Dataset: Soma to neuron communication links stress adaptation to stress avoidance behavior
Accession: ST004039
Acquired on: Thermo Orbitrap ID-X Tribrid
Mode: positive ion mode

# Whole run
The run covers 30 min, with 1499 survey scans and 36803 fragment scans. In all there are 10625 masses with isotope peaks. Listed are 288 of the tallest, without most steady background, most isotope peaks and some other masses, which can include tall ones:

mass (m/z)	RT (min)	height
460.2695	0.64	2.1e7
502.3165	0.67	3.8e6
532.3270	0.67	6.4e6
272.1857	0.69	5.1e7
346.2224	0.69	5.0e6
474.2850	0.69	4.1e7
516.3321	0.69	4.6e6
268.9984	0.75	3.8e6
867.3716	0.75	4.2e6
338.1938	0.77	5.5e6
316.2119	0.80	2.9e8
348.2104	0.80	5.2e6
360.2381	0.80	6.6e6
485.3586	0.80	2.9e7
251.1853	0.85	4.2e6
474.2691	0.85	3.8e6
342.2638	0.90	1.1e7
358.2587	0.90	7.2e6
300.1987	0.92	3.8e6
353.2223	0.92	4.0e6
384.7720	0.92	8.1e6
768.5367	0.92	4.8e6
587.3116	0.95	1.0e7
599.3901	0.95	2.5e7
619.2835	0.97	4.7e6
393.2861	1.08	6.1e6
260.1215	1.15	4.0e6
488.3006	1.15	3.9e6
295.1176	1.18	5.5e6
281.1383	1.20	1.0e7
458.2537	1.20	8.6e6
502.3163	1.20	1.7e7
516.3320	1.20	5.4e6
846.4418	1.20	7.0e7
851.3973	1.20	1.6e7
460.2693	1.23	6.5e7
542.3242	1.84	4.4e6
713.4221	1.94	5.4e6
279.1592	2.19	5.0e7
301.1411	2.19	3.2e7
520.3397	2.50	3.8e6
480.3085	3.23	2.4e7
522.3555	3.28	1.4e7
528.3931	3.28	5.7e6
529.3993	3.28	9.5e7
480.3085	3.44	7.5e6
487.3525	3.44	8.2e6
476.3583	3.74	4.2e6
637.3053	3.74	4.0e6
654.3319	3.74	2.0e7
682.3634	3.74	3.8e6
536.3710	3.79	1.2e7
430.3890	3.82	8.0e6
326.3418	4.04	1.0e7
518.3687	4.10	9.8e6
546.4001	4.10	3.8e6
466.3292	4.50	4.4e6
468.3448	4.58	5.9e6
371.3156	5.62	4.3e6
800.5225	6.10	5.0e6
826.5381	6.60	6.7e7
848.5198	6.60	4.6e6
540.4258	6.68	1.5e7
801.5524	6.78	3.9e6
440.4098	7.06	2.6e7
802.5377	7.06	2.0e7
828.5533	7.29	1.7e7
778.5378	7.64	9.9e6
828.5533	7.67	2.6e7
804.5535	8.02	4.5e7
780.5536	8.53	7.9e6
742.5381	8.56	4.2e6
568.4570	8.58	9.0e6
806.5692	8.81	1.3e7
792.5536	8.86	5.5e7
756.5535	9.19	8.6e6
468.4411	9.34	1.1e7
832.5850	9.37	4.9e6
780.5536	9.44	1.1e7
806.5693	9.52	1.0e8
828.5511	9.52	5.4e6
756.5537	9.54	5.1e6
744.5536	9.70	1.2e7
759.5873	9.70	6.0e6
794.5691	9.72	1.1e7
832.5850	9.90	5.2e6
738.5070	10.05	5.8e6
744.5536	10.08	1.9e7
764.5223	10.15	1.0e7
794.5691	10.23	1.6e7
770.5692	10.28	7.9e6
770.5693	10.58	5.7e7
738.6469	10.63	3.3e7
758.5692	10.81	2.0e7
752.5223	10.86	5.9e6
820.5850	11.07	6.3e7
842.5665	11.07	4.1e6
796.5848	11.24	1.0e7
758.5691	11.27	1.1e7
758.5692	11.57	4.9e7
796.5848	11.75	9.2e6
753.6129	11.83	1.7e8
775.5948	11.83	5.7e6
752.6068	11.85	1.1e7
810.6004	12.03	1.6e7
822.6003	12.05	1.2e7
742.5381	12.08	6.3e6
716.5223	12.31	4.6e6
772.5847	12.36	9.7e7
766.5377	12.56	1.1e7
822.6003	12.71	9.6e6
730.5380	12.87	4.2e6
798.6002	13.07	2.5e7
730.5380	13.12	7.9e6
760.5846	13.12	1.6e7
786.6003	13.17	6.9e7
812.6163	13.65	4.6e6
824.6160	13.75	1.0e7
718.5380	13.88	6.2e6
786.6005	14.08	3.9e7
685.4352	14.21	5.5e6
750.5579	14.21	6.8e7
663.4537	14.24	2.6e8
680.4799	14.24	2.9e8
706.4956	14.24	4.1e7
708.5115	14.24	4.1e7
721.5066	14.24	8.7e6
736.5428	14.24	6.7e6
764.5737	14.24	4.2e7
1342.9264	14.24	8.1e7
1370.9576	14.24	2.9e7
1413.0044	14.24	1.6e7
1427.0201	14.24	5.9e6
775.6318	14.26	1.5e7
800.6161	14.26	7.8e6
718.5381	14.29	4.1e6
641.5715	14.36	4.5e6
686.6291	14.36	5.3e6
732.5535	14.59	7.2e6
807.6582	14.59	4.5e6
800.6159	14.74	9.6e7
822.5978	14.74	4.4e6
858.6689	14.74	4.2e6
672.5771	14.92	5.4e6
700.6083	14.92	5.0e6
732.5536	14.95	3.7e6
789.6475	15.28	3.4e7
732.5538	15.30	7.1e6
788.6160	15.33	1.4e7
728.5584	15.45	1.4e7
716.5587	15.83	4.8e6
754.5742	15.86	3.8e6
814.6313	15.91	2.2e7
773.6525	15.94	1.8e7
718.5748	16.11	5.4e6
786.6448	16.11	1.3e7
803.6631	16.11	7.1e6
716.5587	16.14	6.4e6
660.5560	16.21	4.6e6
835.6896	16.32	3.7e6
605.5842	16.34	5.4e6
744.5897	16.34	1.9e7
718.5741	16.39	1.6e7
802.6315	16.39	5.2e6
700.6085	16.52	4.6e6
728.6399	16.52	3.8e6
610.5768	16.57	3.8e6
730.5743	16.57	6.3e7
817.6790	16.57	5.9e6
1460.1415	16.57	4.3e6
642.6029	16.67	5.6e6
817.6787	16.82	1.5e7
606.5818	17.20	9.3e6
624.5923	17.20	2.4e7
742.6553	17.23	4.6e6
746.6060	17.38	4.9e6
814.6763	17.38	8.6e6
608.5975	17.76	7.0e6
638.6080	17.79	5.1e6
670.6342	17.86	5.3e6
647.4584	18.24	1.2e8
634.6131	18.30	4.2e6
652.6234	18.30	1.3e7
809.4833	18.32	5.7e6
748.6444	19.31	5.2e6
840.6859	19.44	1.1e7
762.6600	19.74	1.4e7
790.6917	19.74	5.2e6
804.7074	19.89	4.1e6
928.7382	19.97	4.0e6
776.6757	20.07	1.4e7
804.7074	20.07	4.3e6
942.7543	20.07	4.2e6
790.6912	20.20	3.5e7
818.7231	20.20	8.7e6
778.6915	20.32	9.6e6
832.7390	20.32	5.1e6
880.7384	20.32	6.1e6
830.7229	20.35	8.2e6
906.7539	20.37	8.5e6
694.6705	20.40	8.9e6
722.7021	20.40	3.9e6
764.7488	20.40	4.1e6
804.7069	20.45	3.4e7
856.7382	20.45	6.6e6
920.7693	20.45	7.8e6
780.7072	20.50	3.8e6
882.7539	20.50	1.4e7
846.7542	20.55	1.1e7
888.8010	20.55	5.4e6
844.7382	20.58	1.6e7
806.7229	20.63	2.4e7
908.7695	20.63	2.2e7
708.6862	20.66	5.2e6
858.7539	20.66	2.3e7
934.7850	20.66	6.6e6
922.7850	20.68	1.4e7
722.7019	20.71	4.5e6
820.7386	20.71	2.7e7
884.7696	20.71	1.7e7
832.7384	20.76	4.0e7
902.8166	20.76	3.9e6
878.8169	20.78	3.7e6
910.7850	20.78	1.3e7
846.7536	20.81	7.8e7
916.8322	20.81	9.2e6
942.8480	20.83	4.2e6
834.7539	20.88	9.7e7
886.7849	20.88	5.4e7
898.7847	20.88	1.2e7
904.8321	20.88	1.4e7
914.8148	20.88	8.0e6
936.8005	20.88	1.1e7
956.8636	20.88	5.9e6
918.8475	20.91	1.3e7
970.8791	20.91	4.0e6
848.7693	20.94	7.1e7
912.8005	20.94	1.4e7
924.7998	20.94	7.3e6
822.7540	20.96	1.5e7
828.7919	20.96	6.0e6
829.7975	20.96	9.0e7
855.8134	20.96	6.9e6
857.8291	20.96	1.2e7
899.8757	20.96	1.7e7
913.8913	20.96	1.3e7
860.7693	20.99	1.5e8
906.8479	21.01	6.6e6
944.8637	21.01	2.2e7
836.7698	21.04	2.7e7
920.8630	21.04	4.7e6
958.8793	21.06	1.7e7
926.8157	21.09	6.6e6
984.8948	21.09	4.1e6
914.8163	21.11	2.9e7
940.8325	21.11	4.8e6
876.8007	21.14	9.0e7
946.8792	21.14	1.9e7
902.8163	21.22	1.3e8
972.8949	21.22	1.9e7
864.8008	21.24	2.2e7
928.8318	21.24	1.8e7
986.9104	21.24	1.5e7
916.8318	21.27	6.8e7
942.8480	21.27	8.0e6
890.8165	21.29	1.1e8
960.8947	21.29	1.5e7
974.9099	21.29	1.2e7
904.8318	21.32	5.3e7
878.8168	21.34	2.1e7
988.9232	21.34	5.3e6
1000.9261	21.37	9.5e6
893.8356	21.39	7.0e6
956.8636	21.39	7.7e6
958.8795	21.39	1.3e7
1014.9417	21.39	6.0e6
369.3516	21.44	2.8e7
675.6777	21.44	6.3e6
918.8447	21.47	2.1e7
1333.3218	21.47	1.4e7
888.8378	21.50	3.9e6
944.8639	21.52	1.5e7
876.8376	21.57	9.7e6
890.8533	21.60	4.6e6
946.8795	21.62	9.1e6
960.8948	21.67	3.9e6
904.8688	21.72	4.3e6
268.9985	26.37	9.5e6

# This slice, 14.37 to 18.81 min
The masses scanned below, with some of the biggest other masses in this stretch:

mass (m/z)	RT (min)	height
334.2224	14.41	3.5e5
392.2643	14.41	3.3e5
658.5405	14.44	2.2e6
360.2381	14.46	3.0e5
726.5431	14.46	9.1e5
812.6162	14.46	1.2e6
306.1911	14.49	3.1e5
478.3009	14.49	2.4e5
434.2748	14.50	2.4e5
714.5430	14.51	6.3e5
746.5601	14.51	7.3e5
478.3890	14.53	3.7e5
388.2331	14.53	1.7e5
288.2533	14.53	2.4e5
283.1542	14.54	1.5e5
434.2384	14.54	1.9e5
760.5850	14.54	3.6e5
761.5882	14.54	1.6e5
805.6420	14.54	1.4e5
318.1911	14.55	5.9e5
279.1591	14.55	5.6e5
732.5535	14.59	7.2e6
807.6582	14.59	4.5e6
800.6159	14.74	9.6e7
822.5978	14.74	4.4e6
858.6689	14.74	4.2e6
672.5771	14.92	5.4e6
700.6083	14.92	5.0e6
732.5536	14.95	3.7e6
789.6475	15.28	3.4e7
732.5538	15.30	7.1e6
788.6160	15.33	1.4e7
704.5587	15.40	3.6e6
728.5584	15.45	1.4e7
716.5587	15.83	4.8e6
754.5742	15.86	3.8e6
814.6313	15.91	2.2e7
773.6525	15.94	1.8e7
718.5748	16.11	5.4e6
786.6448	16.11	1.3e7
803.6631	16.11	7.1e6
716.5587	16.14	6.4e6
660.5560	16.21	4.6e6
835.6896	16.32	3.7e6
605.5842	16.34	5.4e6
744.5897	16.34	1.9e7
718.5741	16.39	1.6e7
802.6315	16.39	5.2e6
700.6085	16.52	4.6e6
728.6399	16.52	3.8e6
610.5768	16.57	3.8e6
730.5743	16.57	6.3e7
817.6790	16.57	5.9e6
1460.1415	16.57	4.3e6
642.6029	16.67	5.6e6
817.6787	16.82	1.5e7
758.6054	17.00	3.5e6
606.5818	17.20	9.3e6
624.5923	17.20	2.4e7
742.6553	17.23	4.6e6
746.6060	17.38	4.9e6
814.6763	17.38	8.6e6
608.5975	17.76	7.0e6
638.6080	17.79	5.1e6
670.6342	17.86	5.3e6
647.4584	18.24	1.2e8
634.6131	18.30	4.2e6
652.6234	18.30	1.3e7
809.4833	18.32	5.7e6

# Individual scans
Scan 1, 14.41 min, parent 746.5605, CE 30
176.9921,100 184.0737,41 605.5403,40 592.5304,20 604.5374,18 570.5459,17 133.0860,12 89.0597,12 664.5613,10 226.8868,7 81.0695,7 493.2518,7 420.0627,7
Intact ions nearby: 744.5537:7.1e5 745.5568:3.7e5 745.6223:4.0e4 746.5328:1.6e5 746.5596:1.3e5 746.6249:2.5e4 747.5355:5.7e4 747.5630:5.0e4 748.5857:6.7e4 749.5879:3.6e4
Mass differences fit C2H8NO4P to 605.5403. Small ions: 133.0860 C6H13O3+, 89.0597 C4H9O2+, 81.0695 C6H9+. Formula: undetermined. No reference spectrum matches. The spectrum may be mixed.

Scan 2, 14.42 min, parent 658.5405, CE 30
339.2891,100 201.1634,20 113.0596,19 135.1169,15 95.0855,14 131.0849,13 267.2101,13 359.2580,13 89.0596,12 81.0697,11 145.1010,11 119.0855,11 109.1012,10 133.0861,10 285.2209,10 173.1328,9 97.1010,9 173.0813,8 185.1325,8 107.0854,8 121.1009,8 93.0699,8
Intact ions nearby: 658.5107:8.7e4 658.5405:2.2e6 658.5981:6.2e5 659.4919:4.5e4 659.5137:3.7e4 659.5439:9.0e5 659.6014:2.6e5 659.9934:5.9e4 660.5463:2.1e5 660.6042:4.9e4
Tentative composition C41H72NO5+.

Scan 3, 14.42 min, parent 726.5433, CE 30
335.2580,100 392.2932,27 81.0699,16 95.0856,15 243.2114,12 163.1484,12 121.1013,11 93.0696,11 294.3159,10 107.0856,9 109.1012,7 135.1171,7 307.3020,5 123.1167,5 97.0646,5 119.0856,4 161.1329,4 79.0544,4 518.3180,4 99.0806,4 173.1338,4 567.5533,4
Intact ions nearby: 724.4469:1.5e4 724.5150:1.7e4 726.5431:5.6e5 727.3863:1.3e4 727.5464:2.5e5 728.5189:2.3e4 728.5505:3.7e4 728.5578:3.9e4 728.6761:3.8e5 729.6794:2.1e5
Composition C41H77NO7P+; not identified further. Estimated probability 0.98. Class: Glycerophospholipids.

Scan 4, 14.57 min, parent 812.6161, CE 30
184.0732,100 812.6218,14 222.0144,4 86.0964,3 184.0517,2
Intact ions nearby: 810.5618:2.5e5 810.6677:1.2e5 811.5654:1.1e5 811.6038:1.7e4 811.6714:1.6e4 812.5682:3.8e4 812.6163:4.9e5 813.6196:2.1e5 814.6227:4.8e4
Lipid: PC 38:3 (C46H86NO8P, [M+H]+).

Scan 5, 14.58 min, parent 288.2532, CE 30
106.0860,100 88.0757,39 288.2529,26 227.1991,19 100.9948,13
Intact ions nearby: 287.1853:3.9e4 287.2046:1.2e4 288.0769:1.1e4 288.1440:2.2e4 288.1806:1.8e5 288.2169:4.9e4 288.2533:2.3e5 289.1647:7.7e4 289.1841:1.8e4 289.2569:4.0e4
[M+H]+ of C16H33NO3: Lauryl diethanolamide, CCCCCCCCCCCC(=O)N(CCO)CCO, or an isomer much like it. Estimated probability 0.99. Class: Fatty Acyls.
Chance of each structure for C16H33NO3 [M+H]+:
- Lauryl diethanolamide, CCCCCCCCCCCC(=O)N(CCO)CCO, p=16%
- other, p=84%

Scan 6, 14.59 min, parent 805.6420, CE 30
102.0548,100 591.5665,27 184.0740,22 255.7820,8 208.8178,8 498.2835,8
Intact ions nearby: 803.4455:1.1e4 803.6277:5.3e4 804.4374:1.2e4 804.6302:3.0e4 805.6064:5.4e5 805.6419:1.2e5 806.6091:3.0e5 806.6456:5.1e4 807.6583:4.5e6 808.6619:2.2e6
Tentative composition C44H90N2O8P+. Another ion of the same compound would help confirm this. Estimated probability 0.80. The spectrum may be mixed.

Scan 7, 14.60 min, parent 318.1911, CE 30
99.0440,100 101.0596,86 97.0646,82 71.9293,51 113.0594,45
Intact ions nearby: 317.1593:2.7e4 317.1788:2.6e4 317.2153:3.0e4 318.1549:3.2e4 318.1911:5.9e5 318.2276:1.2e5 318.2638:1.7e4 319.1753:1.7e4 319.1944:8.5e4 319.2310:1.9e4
Composition C15H28NO6+; not identified further. Estimated probability 0.98.

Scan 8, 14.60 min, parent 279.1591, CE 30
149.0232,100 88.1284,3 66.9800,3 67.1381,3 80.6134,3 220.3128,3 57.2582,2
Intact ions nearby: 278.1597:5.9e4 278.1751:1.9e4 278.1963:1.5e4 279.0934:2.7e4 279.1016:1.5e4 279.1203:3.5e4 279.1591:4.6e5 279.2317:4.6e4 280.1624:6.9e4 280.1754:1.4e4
Composition C16H23O4+; not identified further. Estimated probability 0.98. Class: Benzene and substituted derivatives. This scan alone may not settle the call.
Chance of each structure for C16H22O4 [M+H]+:
- Dibutyl phthalate, CCCCOC(=O)c1ccccc1C(=O)OCCCC, p=29%
- Diisobutyl phthalate, CC(C)COC(=O)c1ccccc1C(=O)OCC(C)C, p=7%
- Octyl hydrogen phthalate, CCCCCCCCOC(=O)c1ccccc1C(=O)O, p=5%
- other, p=59%

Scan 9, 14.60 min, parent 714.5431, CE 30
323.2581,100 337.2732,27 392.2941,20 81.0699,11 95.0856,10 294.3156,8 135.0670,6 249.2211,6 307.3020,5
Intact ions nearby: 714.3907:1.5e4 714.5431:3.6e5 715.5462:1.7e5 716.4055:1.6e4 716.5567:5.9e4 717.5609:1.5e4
Composition C40H77NO7P+; not identified further. Estimated probability 1.00. Class: Glycerophospholipids.

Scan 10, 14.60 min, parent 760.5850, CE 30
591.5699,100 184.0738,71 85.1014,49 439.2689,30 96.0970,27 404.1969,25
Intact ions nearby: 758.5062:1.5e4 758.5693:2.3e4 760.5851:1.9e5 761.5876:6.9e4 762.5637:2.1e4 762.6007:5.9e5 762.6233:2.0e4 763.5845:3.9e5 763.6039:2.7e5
[M+H]+ of PC 34:1, C42H82NO8P (rule-based lipid annotation).

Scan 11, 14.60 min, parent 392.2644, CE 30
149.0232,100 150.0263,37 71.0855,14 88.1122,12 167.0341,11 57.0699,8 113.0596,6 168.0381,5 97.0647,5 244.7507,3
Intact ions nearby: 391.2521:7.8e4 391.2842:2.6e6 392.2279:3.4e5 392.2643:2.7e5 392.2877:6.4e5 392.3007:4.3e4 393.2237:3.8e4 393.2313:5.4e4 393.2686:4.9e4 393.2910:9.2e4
Tentative composition C19H38NO7+. Another ion of the same compound would help confirm this. Estimated probability 0.79. The spectrum may be mixed.

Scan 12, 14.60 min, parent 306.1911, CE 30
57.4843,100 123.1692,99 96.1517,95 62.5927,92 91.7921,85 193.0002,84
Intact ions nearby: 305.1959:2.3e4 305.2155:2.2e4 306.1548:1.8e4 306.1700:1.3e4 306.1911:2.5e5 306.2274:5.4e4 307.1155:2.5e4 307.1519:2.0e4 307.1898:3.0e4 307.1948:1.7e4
Tentative composition C14H28NO6+. This scan alone may not settle the call. Much of the strong signal is not assigned to this ion.

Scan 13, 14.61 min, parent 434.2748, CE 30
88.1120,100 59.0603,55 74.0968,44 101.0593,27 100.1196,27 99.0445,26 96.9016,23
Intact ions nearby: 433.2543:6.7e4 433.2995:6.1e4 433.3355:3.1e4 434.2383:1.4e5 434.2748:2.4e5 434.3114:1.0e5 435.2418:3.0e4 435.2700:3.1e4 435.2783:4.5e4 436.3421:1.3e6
Small ions: 101.0593 C5H9O2+, 88.1120 C5H14N+, 74.0968 C4H12N+, 59.0603 C2H7N2+. Formula: undetermined. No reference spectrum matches. The spectrum may be mixed.

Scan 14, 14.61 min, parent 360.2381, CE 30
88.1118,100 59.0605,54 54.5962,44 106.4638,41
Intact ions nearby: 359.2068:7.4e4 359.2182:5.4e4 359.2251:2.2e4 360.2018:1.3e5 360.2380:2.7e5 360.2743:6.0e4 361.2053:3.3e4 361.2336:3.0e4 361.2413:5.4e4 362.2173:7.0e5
Tentative composition C18H34NO6+. This scan alone may not settle the call. Much of the strong signal is not assigned to this ion.

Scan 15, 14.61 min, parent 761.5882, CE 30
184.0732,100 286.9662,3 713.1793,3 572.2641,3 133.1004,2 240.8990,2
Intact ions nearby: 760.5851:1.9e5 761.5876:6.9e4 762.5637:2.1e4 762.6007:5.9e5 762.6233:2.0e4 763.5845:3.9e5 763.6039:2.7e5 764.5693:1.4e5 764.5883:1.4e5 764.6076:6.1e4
Probably PE 37:1, C42H82NO8P, as [M+H]+. What was isolated is the M+1 isotope of that ion. Estimated probability 0.80.

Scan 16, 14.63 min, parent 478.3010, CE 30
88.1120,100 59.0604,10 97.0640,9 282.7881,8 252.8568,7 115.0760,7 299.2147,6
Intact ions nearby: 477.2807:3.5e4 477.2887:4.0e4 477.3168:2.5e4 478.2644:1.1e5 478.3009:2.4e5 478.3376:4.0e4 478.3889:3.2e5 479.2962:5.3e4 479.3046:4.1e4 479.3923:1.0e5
Small ions: 88.1120 C5H14N+, 59.0604 C2H7N2+. Formula: undetermined. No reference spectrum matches. The spectrum may be mixed.

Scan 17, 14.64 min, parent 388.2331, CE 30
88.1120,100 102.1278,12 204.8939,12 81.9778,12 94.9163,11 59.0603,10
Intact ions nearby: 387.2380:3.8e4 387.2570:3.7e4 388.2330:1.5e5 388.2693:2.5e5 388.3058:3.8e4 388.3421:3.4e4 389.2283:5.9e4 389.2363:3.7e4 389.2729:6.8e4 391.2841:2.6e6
Small ions: 102.1278 C6H16N+, 88.1120 C5H14N+, 59.0603 C2H7N2+. Formula: undetermined. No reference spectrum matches. The spectrum may be mixed.

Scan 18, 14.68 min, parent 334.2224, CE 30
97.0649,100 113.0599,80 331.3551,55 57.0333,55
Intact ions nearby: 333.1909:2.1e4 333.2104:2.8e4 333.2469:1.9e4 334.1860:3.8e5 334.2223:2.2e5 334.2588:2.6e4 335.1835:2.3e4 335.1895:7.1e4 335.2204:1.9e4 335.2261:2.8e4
Composition C16H32NO6+; not identified further. Estimated probability 0.90.

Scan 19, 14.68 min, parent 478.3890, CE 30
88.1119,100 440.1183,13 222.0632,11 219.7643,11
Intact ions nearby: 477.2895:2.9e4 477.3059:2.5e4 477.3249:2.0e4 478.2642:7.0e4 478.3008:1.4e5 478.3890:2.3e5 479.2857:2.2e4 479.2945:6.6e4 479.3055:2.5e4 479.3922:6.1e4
Composition C29H52NO4+; not identified further. Estimated probability 0.91. Class: Steroids and steroid derivatives.

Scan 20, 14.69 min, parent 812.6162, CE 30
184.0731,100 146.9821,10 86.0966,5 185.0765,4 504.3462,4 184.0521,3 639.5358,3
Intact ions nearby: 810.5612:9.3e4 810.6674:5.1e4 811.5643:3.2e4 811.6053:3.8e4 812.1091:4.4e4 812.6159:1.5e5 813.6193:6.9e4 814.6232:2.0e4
C46H87NO8P+; most likely C46H86NO8P as [M+H]+. No structure assigned. Estimated probability 0.97. Class: Glycerophospholipids.

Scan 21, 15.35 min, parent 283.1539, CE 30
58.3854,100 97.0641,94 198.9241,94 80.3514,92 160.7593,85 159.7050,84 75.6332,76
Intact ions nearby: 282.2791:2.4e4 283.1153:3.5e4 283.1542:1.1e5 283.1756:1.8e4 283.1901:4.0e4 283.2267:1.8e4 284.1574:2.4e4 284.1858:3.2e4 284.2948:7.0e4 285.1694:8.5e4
Tentative composition C15H23O5+. Another ion of the same compound would help confirm this. Much of the strong signal is not assigned to this ion.

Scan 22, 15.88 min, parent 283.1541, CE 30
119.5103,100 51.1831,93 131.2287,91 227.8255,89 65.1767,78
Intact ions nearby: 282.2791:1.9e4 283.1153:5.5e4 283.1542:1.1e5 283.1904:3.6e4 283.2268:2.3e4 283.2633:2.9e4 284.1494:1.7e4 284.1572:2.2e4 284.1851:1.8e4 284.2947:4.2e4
Tentative composition C15H23O5+. This scan alone may not settle the call. Much of the strong signal is not assigned to this ion. The spectrum may be mixed.

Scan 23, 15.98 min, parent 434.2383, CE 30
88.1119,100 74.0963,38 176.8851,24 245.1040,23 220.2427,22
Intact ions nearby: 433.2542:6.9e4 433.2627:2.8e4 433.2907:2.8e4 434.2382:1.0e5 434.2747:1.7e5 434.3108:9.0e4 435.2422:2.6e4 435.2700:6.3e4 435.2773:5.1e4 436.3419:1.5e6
Small ions: 88.1119 C5H14N+, 74.0963 C4H12N+. Formula: undetermined. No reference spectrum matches. The spectrum may be mixed.

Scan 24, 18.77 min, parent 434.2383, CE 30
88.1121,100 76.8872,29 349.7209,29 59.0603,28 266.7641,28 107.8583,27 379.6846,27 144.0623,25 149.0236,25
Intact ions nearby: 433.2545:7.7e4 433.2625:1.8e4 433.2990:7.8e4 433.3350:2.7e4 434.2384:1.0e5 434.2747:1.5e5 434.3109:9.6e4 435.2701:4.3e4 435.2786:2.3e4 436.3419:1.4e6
Small ions: 88.1121 C5H14N+, 59.0603 C2H7N2+. Formula: undetermined. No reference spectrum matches. The spectrum may be mixed.

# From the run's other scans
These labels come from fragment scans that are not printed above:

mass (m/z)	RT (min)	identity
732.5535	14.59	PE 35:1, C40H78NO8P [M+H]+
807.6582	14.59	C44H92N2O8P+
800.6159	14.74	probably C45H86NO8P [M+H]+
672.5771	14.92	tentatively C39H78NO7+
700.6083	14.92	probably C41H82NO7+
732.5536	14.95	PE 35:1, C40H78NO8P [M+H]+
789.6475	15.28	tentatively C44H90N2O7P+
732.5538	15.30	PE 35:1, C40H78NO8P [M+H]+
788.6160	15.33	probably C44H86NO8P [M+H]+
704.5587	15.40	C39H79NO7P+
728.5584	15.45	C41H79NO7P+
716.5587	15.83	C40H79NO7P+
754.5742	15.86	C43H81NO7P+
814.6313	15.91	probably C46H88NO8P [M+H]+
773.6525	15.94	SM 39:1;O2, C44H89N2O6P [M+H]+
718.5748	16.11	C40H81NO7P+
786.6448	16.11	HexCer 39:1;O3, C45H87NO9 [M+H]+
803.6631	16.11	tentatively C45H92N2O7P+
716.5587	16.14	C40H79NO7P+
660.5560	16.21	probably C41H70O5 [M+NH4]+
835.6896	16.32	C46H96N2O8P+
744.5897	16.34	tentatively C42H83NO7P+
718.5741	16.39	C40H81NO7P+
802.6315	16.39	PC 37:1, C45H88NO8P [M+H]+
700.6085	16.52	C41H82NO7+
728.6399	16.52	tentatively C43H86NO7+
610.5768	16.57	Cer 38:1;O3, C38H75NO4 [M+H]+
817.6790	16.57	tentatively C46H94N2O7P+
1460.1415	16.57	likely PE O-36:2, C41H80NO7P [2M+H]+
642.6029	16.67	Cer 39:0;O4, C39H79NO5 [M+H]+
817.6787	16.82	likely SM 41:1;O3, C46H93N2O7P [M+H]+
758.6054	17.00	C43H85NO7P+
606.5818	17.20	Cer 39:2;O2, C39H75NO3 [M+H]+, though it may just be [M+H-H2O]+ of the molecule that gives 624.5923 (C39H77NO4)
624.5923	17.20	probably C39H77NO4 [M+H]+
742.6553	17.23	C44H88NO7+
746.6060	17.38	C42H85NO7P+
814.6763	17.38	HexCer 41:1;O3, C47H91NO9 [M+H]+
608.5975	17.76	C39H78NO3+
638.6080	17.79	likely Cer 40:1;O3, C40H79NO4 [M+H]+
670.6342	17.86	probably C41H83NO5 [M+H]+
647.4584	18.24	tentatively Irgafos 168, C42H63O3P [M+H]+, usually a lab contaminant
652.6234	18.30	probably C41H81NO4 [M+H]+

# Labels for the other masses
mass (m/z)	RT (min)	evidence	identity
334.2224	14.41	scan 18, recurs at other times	C16H32NO6+ (perhaps background, or a peak's tail)
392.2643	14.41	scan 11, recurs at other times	tentatively C19H38NO7+ (the spectrum may be mixed) (perhaps background, or a peak's tail)
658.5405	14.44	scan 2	tentatively C41H72NO5+
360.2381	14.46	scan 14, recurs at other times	tentatively C18H34NO6+ (the spectrum may be mixed) (perhaps background, or a peak's tail)
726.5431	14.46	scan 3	C41H77NO7P+
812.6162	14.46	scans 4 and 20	PC 38:3, C46H86NO8P [M+H]+
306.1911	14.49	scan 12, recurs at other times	tentatively C14H28NO6+ (the spectrum may be mixed) (perhaps background, or a peak's tail)
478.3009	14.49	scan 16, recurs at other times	unlabelled (perhaps background, or a peak's tail)
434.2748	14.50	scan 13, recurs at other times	unlabelled (perhaps background, or a peak's tail)
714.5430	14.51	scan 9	C40H77NO7P+
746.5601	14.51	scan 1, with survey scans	probably an isotope peak of 744.5534
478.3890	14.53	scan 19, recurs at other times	C29H52NO4+ (perhaps background, or a peak's tail)
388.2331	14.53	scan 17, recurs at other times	unlabelled (perhaps background, or a peak's tail)
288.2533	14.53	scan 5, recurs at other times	Lauryl diethanolamide or an isomer, C16H33NO3 [M+H]+, usually a lab contaminant (perhaps background, or a peak's tail)
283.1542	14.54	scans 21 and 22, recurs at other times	tentatively C15H23O5+ (the spectrum may be mixed) (perhaps background, or a peak's tail)
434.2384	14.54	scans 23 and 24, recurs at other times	unlabelled (perhaps background, or a peak's tail)
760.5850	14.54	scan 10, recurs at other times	PC 34:1, C42H82NO8P [M+H]+ (perhaps background, or a peak's tail)
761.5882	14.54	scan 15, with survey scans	probably an isotope peak of 760.5850
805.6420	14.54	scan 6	tentatively C44H90N2O8P+ (the spectrum may be mixed)
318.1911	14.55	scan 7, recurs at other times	C15H28NO6+ (perhaps background, or a peak's tail)
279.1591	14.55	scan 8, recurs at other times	probably C16H23O4+ (perhaps background, or a peak's tail)
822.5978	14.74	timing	probably [M+Na]+ of the molecule that gives 800.6159 (C45H86NO8P)
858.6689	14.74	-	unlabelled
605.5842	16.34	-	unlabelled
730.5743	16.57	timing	probably [M+H]+ of the molecule that gives 1460.1415 (likely PE O-36:2)
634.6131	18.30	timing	probably [M+H-H2O]+ of the molecule that gives 652.6234 (C41H81NO4)
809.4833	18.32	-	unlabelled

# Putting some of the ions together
- At 14.74 min, 2 masses probably come from one molecule, C45H86NO8P: 800.6159 [M+H]+ and 822.5978 [M+Na]+.
- At 16.57 min, 2 masses probably come from one molecule, likely PE O-36:2 (C41H80NO7P): 1460.1415 [2M+H]+ and 730.5743 [M+H]+.
- At 18.30 min, 2 masses probably come from one molecule, C41H81NO4: 652.6234 [M+H]+ and 634.6131 [M+H-H2O]+.